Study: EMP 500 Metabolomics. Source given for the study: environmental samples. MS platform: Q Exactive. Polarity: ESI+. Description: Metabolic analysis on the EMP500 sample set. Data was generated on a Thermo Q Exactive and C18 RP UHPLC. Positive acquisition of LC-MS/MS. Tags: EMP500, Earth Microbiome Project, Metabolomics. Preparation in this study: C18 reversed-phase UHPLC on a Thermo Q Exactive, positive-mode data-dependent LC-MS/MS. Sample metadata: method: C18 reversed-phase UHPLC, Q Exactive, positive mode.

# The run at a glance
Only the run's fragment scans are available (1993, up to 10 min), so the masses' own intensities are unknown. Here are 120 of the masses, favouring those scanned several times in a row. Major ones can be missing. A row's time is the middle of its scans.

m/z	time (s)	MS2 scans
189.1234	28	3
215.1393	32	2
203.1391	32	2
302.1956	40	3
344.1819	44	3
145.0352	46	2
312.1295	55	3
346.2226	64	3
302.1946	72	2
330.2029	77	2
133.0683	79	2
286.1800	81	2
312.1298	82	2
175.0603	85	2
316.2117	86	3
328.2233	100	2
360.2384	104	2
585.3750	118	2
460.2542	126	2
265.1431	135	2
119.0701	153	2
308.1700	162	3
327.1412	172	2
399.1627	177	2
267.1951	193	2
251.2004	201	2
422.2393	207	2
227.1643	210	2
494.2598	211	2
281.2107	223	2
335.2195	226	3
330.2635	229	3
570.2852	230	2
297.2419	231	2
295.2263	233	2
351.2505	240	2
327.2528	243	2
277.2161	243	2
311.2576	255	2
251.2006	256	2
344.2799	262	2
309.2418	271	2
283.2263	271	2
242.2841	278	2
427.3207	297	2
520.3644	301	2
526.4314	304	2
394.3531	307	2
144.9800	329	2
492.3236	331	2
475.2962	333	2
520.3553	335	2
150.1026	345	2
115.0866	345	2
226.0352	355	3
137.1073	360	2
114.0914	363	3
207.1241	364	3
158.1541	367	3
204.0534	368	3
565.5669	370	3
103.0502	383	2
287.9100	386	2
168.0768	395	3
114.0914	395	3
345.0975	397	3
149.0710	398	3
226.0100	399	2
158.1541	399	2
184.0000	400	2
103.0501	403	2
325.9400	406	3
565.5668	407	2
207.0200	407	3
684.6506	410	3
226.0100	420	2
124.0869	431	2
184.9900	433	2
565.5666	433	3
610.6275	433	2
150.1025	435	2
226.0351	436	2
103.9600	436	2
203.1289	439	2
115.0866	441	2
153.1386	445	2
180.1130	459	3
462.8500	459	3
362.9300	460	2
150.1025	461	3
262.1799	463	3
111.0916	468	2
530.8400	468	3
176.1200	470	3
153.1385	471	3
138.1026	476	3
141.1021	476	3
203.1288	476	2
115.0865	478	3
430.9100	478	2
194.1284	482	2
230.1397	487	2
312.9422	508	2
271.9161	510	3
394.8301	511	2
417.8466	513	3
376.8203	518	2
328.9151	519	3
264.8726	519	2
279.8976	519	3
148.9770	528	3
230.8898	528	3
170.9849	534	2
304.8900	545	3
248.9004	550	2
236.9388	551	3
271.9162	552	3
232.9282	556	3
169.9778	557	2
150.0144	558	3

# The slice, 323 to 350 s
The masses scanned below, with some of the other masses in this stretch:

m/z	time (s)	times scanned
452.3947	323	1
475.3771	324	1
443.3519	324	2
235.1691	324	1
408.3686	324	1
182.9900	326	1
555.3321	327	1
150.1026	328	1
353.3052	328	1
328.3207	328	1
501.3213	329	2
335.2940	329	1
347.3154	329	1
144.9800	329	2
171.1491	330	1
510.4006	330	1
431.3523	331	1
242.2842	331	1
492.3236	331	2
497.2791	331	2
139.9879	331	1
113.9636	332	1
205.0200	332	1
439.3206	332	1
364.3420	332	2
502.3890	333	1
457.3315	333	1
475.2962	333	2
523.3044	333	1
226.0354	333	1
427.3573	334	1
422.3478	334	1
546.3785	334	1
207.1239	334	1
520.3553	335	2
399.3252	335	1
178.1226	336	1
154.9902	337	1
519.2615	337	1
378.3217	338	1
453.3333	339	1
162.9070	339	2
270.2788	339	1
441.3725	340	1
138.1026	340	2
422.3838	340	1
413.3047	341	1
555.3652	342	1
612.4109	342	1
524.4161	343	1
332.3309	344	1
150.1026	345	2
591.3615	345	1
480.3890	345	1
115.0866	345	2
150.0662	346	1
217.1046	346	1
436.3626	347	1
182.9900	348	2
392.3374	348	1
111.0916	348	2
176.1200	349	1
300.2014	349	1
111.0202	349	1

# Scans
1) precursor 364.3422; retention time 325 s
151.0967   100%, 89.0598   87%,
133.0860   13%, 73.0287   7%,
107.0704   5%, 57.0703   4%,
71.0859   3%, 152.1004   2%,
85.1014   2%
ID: Tentatively 2-[2-(2-tetradecoxyethoxy)ethoxy]ethanol, CCCCCCCCCCCCCCOCCOCCOCCO or a related isomer (C20H42O4, [M+NH4]+). (p = 0.60). Class: Organooxygen compounds.
Peak formulas, by exact mass: 73.0287 C3H5O2+; 107.0704 C4H11O3+; 151.0967 C6H15O4+

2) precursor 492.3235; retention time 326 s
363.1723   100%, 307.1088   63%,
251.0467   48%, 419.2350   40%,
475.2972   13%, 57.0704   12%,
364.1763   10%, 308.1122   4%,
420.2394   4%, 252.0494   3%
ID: [M+NH4]+ of C28H43O4P; best candidate, uncertain: bis(2,4-ditert-butylphenyl) hydrogen phosphate, CC(C)(C)c1ccc(OP(=O)(O)Oc2ccc(C(C)(C)C)cc2C(C)(C)C)c(C(C)(C)C)c1. (p = 0.64). Class: Organic phosphoric acids and derivatives.
Candidates for C28H43O4P [M+NH4]+, with the chance of each: bis(2,4-ditert-butylphenyl) hydrogen phosphate, CC(C)(C)c1ccc(OP(=O)(O)Oc2ccc(C(C)(C)C)cc2C(C)(C)C)c(C(C)(C)C)c1, p=64%; bis(2,6-ditert-butylphenyl) hydrogen phosphate, CC(C)(C)c1cccc(C(C)(C)C)c1OP(=O)(O)Oc1c(C(C)(C)C)cccc1C(C)(C)C, p=4%; bis(3,5-ditert-butylphenyl) hydrogen phosphate, CC(C)(C)c1cc(OP(=O)(O)Oc2cc(C(C)(C)C)cc(C(C)(C)C)c2)cc(C(C)(C)C)c1, p=3%; other, p=29%
Peak formulas, by exact mass: 57.0704 C4H9+; 251.0467 C12H12O4P+; 307.1088 C16H20O4P+; 363.1723 C20H28O4P+; 419.2350 C24H36O4P+ (C4H11N lost); 475.2972 C28H44O4P+ (NH3 lost)

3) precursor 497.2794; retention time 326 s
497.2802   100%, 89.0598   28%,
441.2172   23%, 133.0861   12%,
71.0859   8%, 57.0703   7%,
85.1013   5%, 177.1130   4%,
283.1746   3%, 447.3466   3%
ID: Comes out with scan 2, and the two masses fit one molecule, C28H43O4P, as [M+NH4]+ there and [M+Na]+ here. So this ion is probably C28H43NaO4P+.

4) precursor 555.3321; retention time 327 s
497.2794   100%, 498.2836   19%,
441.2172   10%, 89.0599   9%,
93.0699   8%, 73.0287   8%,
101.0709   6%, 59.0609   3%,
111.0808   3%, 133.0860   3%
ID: Best ion formula, uncertain: C31H48NaO7+. This scan alone may not settle the call. Much of the strong signal is not assigned to this ion.

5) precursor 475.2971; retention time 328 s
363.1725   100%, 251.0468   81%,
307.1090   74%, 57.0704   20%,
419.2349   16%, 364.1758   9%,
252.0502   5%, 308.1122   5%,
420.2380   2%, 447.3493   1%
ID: Appears at about the same time as scan 2, and the two masses fit one molecule, C28H43O4P, as [M+NH4]+ there and [M+H]+ here. So this ion is probably C28H44O4P+.
Peak formulas, by exact mass: 57.0704 C4H9+; 251.0468 C12H12O4P+; 307.1090 C16H20O4P+; 363.1725 C20H28O4P+; 419.2349 C24H36O4P+ (C4H8 lost)

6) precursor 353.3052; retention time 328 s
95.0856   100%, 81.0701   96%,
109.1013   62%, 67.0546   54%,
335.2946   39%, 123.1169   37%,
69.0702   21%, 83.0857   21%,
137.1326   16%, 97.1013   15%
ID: Likely the lipid MG 19:1 (C22H42O4, [M+H-H2O]+). (p = 0.82).
Peak formulas, by exact mass: 67.0546 C5H7+; 69.0702 C5H9+; 81.0701 C6H9+; 83.0857 C6H11+; 95.0856 C7H11+; 97.1013 C7H13+; 109.1013 C8H13+; 123.1169 C9H15+; 137.1326 C10H17+; 335.2946 C22H39O2+ (H2O lost)

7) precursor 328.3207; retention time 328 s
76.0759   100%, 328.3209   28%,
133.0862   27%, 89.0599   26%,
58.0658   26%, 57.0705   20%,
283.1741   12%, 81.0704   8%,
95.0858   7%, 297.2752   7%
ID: Ion C20H42NO2+, likely [M+H]+ of C20H41NO2; structure open. (p = 0.93). Class: Fatty Acyls.
Candidates for C20H41NO2 [M+H]+, with the chance of each: N-(2-hydroxypropyl)heptadecanamide, CCCCCCCCCCCCCCCCC(=O)NCC(C)O, p=28%; CCCCCCCCCCCCCCCCC(=O)N(C)CCO (in silico), p=6%; other, p=66%
Peak formulas, by exact mass: 57.0705 C4H9+; 58.0658 C3H8N+; 76.0759 C3H10NO+; 81.0704 C6H9+; 95.0858 C7H11+; 328.3209 C20H42NO2+ (precursor)

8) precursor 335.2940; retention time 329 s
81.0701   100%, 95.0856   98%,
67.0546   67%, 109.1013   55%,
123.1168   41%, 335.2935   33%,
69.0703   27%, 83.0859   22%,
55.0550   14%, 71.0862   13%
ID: Elutes with scan 6, and the two masses fit one molecule, C22H42O4, as [M+H-H2O]+ there and [M+H-2H2O]+ here. That would make the ion C22H39O2+.
Peak formulas, by exact mass: 55.0550 C4H7+; 67.0546 C5H7+; 69.0703 C5H9+; 71.0862 C5H11+; 81.0701 C6H9+; 83.0859 C6H11+; 95.0856 C7H11+; 109.1013 C8H13+; 123.1168 C9H15+; 335.2935 C22H39O2+ (precursor)

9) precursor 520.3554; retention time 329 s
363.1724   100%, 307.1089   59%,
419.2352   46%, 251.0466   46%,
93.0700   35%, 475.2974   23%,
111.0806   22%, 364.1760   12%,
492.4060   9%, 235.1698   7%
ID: [M+NH4]+ of C30H47O4P; best candidate, uncertain: bis(2,4-ditert-butylphenyl) ethyl phosphate, CCOP(=O)(Oc1ccc(C(C)(C)C)cc1C(C)(C)C)Oc1ccc(C(C)(C)C)cc1C(C)(C)C. (p = 0.64).
Candidates for C30H47O4P [M+NH4]+, with the chance of each: bis(2,4-ditert-butylphenyl) ethyl phosphate, CCOP(=O)(Oc1ccc(C(C)(C)C)cc1C(C)(C)C)Oc1ccc(C(C)(C)C)cc1C(C)(C)C, p=64%; other, p=36%
Peak formulas, by exact mass: 93.0700 C7H9+; 111.0806 C7H11O+; 251.0466 C12H12O4P+; 307.1089 C16H20O4P+; 363.1724 C20H28O4P+; 419.2352 C24H36O4P+; 475.2974 C28H44O4P+ (C2H7N lost)

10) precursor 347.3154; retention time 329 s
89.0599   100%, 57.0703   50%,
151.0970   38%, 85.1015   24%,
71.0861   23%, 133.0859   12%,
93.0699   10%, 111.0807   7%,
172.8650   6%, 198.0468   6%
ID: Elutes with scan 1, and together they fit one molecule, C20H42O4, as [M+NH4]+ there and [M+H]+ here. Tentatively 2-[2-(2-tetradecoxyethoxy)ethoxy]ethanol, CCCCCCCCCCCCCCOCCOCCOCCO or a related isomer (C20H42O4, [M+H]+). (p = 0.70). Class: Organooxygen compounds.
Peak formulas, by exact mass: 57.0703 C4H9+; 71.0861 C5H11+; 85.1015 C6H13+; 93.0699 C7H9+; 111.0807 C7H11O+; 151.0970 C6H15O4+

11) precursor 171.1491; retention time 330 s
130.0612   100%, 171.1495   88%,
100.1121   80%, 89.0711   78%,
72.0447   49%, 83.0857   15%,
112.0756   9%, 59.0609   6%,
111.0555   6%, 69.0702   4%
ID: Ion C9H19N2O+, likely [M+H]+ of C9H18N2O; structure open. (p = 0.92).
Peak formulas, by exact mass: 59.0609 C2H7N2+; 69.0702 C5H9+; 72.0447 C3H6NO+ (C6H13N lost); 83.0857 C6H11+ (C3H8N2O lost); 89.0711 C3H9N2O+ (C6H10 lost); 100.1121 C6H14N+ (C3H5NO lost); 112.0756 C6H10NO+ (C3H9N lost); 171.1495 C9H19N2O+ (precursor)

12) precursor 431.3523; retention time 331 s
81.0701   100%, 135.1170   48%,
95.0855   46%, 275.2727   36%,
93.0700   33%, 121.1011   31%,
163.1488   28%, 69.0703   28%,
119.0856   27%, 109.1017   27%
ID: The ion is C28H47O3+. (p = 1.00).
Peak formulas, by exact mass: 69.0703 C5H9+; 81.0701 C6H9+; 93.0700 C7H9+; 95.0855 C7H11+; 109.1017 C8H13+; 119.0856 C9H11+; 121.1011 C9H13+; 135.1170 C10H15+; 163.1488 C12H19+; 275.2727 C20H35+

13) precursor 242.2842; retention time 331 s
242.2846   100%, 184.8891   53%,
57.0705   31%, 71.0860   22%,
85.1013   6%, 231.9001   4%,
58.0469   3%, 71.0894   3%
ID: The ion is C16H36N+. (p = 1.00). Class: Organonitrogen compounds.
Peak formulas, by exact mass: 57.0705 C4H9+; 71.0860 C5H11+; 85.1013 C6H13+; 242.2846 C16H36N+ (precursor)

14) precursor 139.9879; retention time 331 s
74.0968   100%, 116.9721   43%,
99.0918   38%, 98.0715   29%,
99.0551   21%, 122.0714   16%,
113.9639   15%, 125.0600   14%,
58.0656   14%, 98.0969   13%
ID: Likely inorganic or metal-containing ion. This scan alone may not settle the call. (p = 0.78)

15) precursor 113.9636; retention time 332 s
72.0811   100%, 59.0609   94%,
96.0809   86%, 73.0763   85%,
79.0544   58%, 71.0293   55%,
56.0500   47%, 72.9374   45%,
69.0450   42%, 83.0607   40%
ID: Unassigned.

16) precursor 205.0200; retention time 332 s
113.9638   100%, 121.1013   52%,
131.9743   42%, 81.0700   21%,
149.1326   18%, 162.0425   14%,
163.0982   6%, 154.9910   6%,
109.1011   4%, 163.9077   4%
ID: Probably not a sample metabolite as such: iron adduct ion, FeC4H13N4S+. (p = 0.58)

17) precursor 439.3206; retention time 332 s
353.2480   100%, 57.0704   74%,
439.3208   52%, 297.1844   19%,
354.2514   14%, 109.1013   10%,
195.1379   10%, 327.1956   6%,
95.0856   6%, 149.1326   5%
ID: The ion is C29H43O3+. (p = 0.97).
Peak formulas, by exact mass: 57.0704 C4H9+; 95.0856 C7H11+; 109.1013 C8H13+; 149.1326 C11H17+; 195.1379 C12H19O2+; 297.1844 C20H25O2+; 327.1956 C21H27O3+; 353.2480 C24H33O2+ (C5H10O lost); 439.3208 C29H43O3+ (precursor)

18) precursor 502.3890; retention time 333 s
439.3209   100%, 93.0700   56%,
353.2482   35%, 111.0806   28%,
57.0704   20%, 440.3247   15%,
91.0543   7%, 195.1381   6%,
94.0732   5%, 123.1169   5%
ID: Best ion formula, uncertain: C31H52NO4+. (p = 0.61).
Peak formulas, by exact mass: 57.0704 C4H9+; 91.0543 C7H7+; 93.0700 C7H9+; 111.0806 C7H11O+; 123.1169 C9H15+; 195.1381 C12H19O2+; 439.3209 C29H43O3+

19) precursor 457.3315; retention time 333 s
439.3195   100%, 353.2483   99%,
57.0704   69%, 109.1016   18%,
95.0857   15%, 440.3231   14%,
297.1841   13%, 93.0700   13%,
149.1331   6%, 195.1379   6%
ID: The ion is C29H45O4+. (p = 0.99).
Peak formulas, by exact mass: 57.0704 C4H9+; 93.0700 C7H9+; 95.0857 C7H11+; 109.1016 C8H13+; 149.1331 C11H17+; 195.1379 C12H19O2+; 297.1841 C20H25O2+; 353.2483 C24H33O2+; 439.3195 C29H43O3+ (H2O lost)

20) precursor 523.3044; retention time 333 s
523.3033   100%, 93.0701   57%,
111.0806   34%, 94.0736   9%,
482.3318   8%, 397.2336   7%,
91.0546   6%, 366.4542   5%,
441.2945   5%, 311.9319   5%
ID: The ion is C30H44NaO6+. This ion alone may not settle the call. (p = 0.94).
Peak formulas, by exact mass: 91.0546 C7H7+; 93.0701 C7H9+; 111.0806 C7H11O+; 397.2336 C23H34NaO4+; 523.3033 C30H44NaO6+ (precursor)

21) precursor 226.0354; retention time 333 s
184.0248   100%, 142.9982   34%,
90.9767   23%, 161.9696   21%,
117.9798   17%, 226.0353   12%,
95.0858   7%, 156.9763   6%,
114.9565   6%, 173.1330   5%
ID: Likely inorganic or metal-containing ion. This scan alone may not settle the call. (p = 0.78)

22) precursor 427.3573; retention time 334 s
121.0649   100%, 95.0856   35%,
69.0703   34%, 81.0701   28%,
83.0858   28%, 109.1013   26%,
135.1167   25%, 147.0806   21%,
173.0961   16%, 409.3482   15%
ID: The ion is C29H47O2+. (p = 1.00). Class: Steroids and steroid derivatives.
Peak formulas, by exact mass: 69.0703 C5H9+; 81.0701 C6H9+; 83.0858 C6H11+; 95.0856 C7H11+; 109.1013 C8H13+; 121.0649 C8H9O+; 135.1167 C10H15+; 147.0806 C10H11O+; 173.0961 C12H13O+; 409.3482 C29H45O+ (H2O lost)

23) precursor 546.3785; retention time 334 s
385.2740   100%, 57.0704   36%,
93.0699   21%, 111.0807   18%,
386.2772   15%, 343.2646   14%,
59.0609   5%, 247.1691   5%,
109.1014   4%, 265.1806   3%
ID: Ion C32H52NO6+, likely [M+NH4]+ of C32H48O6; structure open. (p = 0.88). Class: Prenol lipids.
Peak formulas, by exact mass: 57.0704 C4H9+; 93.0699 C7H9+; 109.1014 C8H13+; 111.0807 C7H11O+; 247.1691 C16H23O2+; 343.2646 C23H35O2+; 385.2740 C25H37O3+

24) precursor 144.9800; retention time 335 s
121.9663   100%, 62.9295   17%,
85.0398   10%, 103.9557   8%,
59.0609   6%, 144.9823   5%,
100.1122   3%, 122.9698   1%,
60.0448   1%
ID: Likely inorganic or metal-containing ion. This scan alone may not settle the call. (p = 0.76)

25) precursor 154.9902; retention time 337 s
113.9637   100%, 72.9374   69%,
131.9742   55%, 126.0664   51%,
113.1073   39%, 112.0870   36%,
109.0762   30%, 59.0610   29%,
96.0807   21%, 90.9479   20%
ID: Probably not a sample metabolite as such: iron adduct ion, FeC4H7N2O+. (p = 0.93)

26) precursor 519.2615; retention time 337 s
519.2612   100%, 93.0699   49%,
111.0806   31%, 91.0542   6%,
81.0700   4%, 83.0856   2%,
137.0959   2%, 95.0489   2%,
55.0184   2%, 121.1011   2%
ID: Best ion formula, uncertain: C24H40N4NaO5S+. This ion alone may not settle the call. (p = 0.57).
Peak formulas, by exact mass: 81.0700 C6H9+; 83.0856 C6H11+; 91.0542 C7H7+; 93.0699 C7H9+; 111.0806 C7H11O+; 519.2612 C24H40N4NaO5S+ (precursor)

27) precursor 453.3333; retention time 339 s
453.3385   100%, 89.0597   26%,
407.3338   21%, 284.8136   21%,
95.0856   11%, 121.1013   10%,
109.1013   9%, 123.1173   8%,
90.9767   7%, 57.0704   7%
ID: The ion is C30H45O3+. This scan alone may not settle the call. (p = 0.92).
Peak formulas, by exact mass: 57.0704 C4H9+; 95.0856 C7H11+; 109.1013 C8H13+; 121.1013 C9H13+; 123.1173 C9H15+; 453.3385 C30H45O3+ (precursor)

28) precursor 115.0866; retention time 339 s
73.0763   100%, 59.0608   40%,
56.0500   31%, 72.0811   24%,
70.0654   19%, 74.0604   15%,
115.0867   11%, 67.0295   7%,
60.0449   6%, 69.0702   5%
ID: Ion C5H11N2O+, likely [M+H]+ of C5H10N2O; structure open. (p = 0.89).
Candidates for C5H10N2O [M+H]+, with the chance of each: N-(1-aminopropylidene)acetamide, CCC(N)=NC(C)=O, p=6%; N-ethanimidoyl-N-methylacetamide, CC(=N)N(C)C(C)=O, p=5%; other, p=89%
Peak formulas, by exact mass: 56.0500 C3H6N+ (C2H5NO lost); 59.0608 C2H7N2+ (C3H4O lost); 60.0449 C2H6NO+ (C3H5N lost); 67.0295 C3H3N2+; 70.0654 C4H8N+ (CH3NO lost); 72.0811 C4H10N+ (HNCO lost); 73.0763 C3H9N2+ (C2H2O lost); 74.0604 C3H8NO+ (C2H3N lost); 115.0867 C5H11N2O+ (precursor)

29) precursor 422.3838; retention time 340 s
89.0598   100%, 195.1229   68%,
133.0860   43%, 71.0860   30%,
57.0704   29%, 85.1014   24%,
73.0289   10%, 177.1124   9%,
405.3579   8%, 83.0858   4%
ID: Likely 2-[2-[2-(2-pentadecoxyethoxy)ethoxy]ethoxy]ethanol, CCCCCCCCCCCCCCCOCCOCCOCCOCCO or a close isomer (C23H48O5, [M+NH4]+). (p = 0.70). Class: Organooxygen compounds.
Peak formulas, by exact mass: 57.0704 C4H9+; 71.0860 C5H11+; 73.0289 C3H5O2+; 85.1014 C6H13+; 195.1229 C8H19O5+; 405.3579 C23H49O5+ (NH3 lost)

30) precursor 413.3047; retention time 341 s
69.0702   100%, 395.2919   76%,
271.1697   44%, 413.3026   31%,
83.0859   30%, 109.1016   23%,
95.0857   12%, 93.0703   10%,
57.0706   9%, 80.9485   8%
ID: Best ion formula, uncertain: C27H41O3+. (p = 0.86).
Candidates for C27H40O3 [M+H]+, with the chance of each: CC(C)C(C)C=CC(C)C1CCC2C34C=CC5(CC(O)CCC5C3=CCC12C)OO4, p=29%; C=C(CCC(C)C1CC=C2C3=C(CCC21C)C1(C)CCC(O)CC1C(=O)O3)C(C)C, p=10%; CC(C)C(C)C=CC(C)C1CCC2C1CCC1C23C=CC2(CC(=O)CCC12C)OO3 (in silico), p=4%; CC(C)CC=CC(C)C1CCC2(O)C3=CC(=O)C4CC(=O)CCC4(C)C3CCC12C (in silico), p=3%; other, p=54%
Peak formulas, by exact mass: 57.0706 C4H9+; 69.0702 C5H9+; 83.0859 C6H11+; 93.0703 C7H9+; 95.0857 C7H11+; 109.1016 C8H13+; 271.1697 C18H23O2+; 413.3026 C27H41O3+ (precursor)

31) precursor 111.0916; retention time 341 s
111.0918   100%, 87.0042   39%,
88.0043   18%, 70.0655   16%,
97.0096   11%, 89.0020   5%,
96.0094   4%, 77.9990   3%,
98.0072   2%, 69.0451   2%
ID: Best ion formula, uncertain: C6H11N2+. This spectrum alone may not be enough to confirm it.

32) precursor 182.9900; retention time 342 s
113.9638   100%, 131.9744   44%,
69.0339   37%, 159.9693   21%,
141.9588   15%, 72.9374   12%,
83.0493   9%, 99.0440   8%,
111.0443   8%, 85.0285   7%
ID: Likely inorganic or metal-containing ion. This scan alone may not settle the call. (p = 0.78)

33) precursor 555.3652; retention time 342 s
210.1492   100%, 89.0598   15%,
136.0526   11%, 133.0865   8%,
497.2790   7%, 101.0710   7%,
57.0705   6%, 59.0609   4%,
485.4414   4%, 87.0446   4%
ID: The ion is C32H52NaO6+. This scan alone may not settle the call. Much of the strong signal is not assigned to this ion.

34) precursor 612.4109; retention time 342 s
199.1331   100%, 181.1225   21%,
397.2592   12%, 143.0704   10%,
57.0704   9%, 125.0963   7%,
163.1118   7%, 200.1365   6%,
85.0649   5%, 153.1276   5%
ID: Ion C33H58NO9+, likely [M+NH4]+ of C33H54O9; structure open. (p = 0.97). Class: Macrolides and analogues.
Candidates for C33H54O9 [M+NH4]+, with the chance of each: CCC1CC2CCC(O2)C(C)C(=O)OC(CC)CC2CCC(O2)C(C)C(=O)OC(CC)CC2CCC(O2)C(C)C(=O)O1 (in silico), p=16%; other, p=84%
Peak formulas, by exact mass: 57.0704 C4H9+; 85.0649 C5H9O+; 125.0963 C8H13O+; 143.0704 C7H11O3+; 153.1276 C10H17O+; 163.1118 C11H15O+; 181.1225 C11H17O2+; 199.1331 C11H19O3+; 397.2592 C22H37O6+

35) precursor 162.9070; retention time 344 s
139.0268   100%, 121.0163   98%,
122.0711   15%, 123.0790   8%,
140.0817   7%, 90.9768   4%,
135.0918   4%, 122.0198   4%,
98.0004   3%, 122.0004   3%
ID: No confident match or formula.

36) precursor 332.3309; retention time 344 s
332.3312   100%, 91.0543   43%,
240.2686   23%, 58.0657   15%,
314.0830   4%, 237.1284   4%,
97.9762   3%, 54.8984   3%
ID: Likely Benzyl-dimethyl-tetradecylammonium, CCCCCCCCCCCCCC[N+](C)(C)Cc1ccccc1 or a close isomer (C23H42N, [M]+). (p = 0.85). Class: Benzene and substituted derivatives.
Peak formulas, by exact mass: 58.0657 C3H8N+; 91.0543 C7H7+; 240.2686 C16H34N+ (C7H8 lost); 332.3312 C23H42N+ (precursor)

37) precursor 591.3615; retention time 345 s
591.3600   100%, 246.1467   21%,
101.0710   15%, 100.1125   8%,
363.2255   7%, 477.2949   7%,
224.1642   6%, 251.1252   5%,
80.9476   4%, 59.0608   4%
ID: Low-mass fragments fit 101.0710 C4H9N2O+, 100.1125 C6H14N+, 59.0608 C2H7N2+.

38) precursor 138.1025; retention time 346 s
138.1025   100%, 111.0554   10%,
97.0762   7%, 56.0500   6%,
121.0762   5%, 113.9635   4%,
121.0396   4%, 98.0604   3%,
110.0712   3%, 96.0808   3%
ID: Best ion formula, uncertain: C7H12N3+. (p = 0.80).
Peak formulas, by exact mass: 56.0500 C3H6N+ (C4H6N2 lost); 96.0808 C6H10N+ (CH2N2 lost); 97.0762 C5H9N2+ (C2H3N lost); 110.0712 C5H8N3+ (C2H4 lost); 121.0762 C7H9N2+ (NH3 lost); 138.1025 C7H12N3+ (precursor)

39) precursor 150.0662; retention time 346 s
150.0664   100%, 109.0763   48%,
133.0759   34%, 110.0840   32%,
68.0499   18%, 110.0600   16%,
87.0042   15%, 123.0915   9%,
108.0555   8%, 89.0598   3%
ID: Best ion formula, uncertain: C7H8N3O+.

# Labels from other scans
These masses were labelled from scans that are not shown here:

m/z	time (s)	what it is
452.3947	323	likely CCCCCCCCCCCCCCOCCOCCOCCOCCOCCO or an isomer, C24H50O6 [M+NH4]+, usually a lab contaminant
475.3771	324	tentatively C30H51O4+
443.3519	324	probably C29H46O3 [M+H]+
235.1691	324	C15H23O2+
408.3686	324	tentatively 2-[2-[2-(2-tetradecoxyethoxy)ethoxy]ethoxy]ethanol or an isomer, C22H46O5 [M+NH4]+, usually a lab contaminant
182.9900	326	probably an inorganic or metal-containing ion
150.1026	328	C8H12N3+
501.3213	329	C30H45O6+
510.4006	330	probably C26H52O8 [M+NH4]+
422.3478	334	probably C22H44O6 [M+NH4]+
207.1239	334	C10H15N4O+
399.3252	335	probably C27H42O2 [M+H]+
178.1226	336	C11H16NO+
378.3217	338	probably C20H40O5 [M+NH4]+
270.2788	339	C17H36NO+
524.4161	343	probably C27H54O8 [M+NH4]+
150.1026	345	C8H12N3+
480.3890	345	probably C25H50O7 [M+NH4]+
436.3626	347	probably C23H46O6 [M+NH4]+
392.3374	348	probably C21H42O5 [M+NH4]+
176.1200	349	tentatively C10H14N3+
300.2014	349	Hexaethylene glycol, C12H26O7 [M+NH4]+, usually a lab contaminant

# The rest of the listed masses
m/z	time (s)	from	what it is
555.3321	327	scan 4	tentatively C31H48NaO7+ (the spectrum may be mixed)
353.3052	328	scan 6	likely MG 19:1, C22H42O4 [M+H-H2O]+
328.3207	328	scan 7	probably C20H41NO2 [M+H]+
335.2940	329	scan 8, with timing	probably [M+H-2H2O]+ of the molecule that gives 353.3052 (likely MG 19:1)
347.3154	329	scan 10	tentatively 2-[2-(2-tetradecoxyethoxy)ethoxy]ethanol or an isomer, C20H42O4 [M+H]+, usually a lab contaminant
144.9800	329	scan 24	probably an inorganic or metal-containing ion
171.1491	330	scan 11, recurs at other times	probably C9H18N2O [M+H]+ (perhaps background, or a peak's tail)
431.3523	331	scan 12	C28H47O3+
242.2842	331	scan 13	C16H36N+
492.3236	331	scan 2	tentatively bis(2,4-ditert-butylphenyl) hydrogen phosphate, C28H43O4P [M+NH4]+, usually a lab contaminant
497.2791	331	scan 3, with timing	probably [M+Na]+ of the molecule that gives 492.3236 (C28H43O4P), usually a lab contaminant
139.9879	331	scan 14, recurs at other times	probably an inorganic or metal-containing ion (perhaps background, or a peak's tail)
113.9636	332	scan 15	unlabelled
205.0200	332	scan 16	probably an iron adduct ion
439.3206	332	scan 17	C29H43O3+
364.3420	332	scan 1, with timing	probably [M+NH4]+ of the molecule that gives 347.3154 (tentatively 2-[2-(2-tetradecoxyethoxy)ethoxy]ethanol or an isomer), usually a lab contaminant
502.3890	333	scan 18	tentatively C31H52NO4+
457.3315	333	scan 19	C29H45O4+
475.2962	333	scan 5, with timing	probably [M+H]+ of the molecule that gives 492.3236 (C28H43O4P), usually a lab contaminant
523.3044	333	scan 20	probably C30H44NaO6+
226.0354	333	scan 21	probably an inorganic or metal-containing ion
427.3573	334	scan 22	C29H47O2+
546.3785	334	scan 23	probably C32H48O6 [M+NH4]+
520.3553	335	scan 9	tentatively bis(2,4-ditert-butylphenyl) ethyl phosphate, C30H47O4P [M+NH4]+, usually a lab contaminant
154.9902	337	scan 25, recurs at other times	probably an iron adduct ion (perhaps background, or a peak's tail)
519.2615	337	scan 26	tentatively C24H40N4NaO5S+
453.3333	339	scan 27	probably C30H45O3+
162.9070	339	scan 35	unlabelled
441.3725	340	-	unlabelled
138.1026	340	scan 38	tentatively C7H12N3+
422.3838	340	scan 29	likely 2-[2-[2-(2-pentadecoxyethoxy)ethoxy]ethoxy]ethanol or an isomer, C23H48O5 [M+NH4]+, usually a lab contaminant
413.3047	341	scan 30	tentatively C27H41O3+
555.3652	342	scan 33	probably C32H52NaO6+ (the spectrum may be mixed)
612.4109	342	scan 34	probably C33H54O9 [M+NH4]+
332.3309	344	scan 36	likely Benzyl-dimethyl-tetradecylammonium or an isomer, C23H42N [M]+, usually a lab contaminant
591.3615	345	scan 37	unlabelled
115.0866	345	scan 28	probably C5H10N2O [M+H]+
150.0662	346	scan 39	tentatively C7H8N3O+
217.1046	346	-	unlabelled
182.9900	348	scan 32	probably an inorganic or metal-containing ion
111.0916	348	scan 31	tentatively C6H11N2+
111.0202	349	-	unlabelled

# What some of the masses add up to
- At 328 s, 2 masses probably come from one molecule, likely MG 19:1 (C22H42O4): 353.3052 [M+H-H2O]+ and 335.2940 [M+H-2H2O]+.
- At 329 s, 2 masses probably come from one molecule, tentatively 2-[2-(2-tetradecoxyethoxy)ethoxy]ethanol or an isomer (C20H42O4), usually a lab contaminant: 347.3154 [M+H]+ and 364.3420 [M+NH4]+.
- At 331 s, 3 masses probably come from one molecule, tentatively bis(2,4-ditert-butylphenyl) hydrogen phosphate (C28H43O4P), usually a lab contaminant: 492.3236 [M+NH4]+, 475.2962 [M+H]+ and 497.2791 [M+Na]+.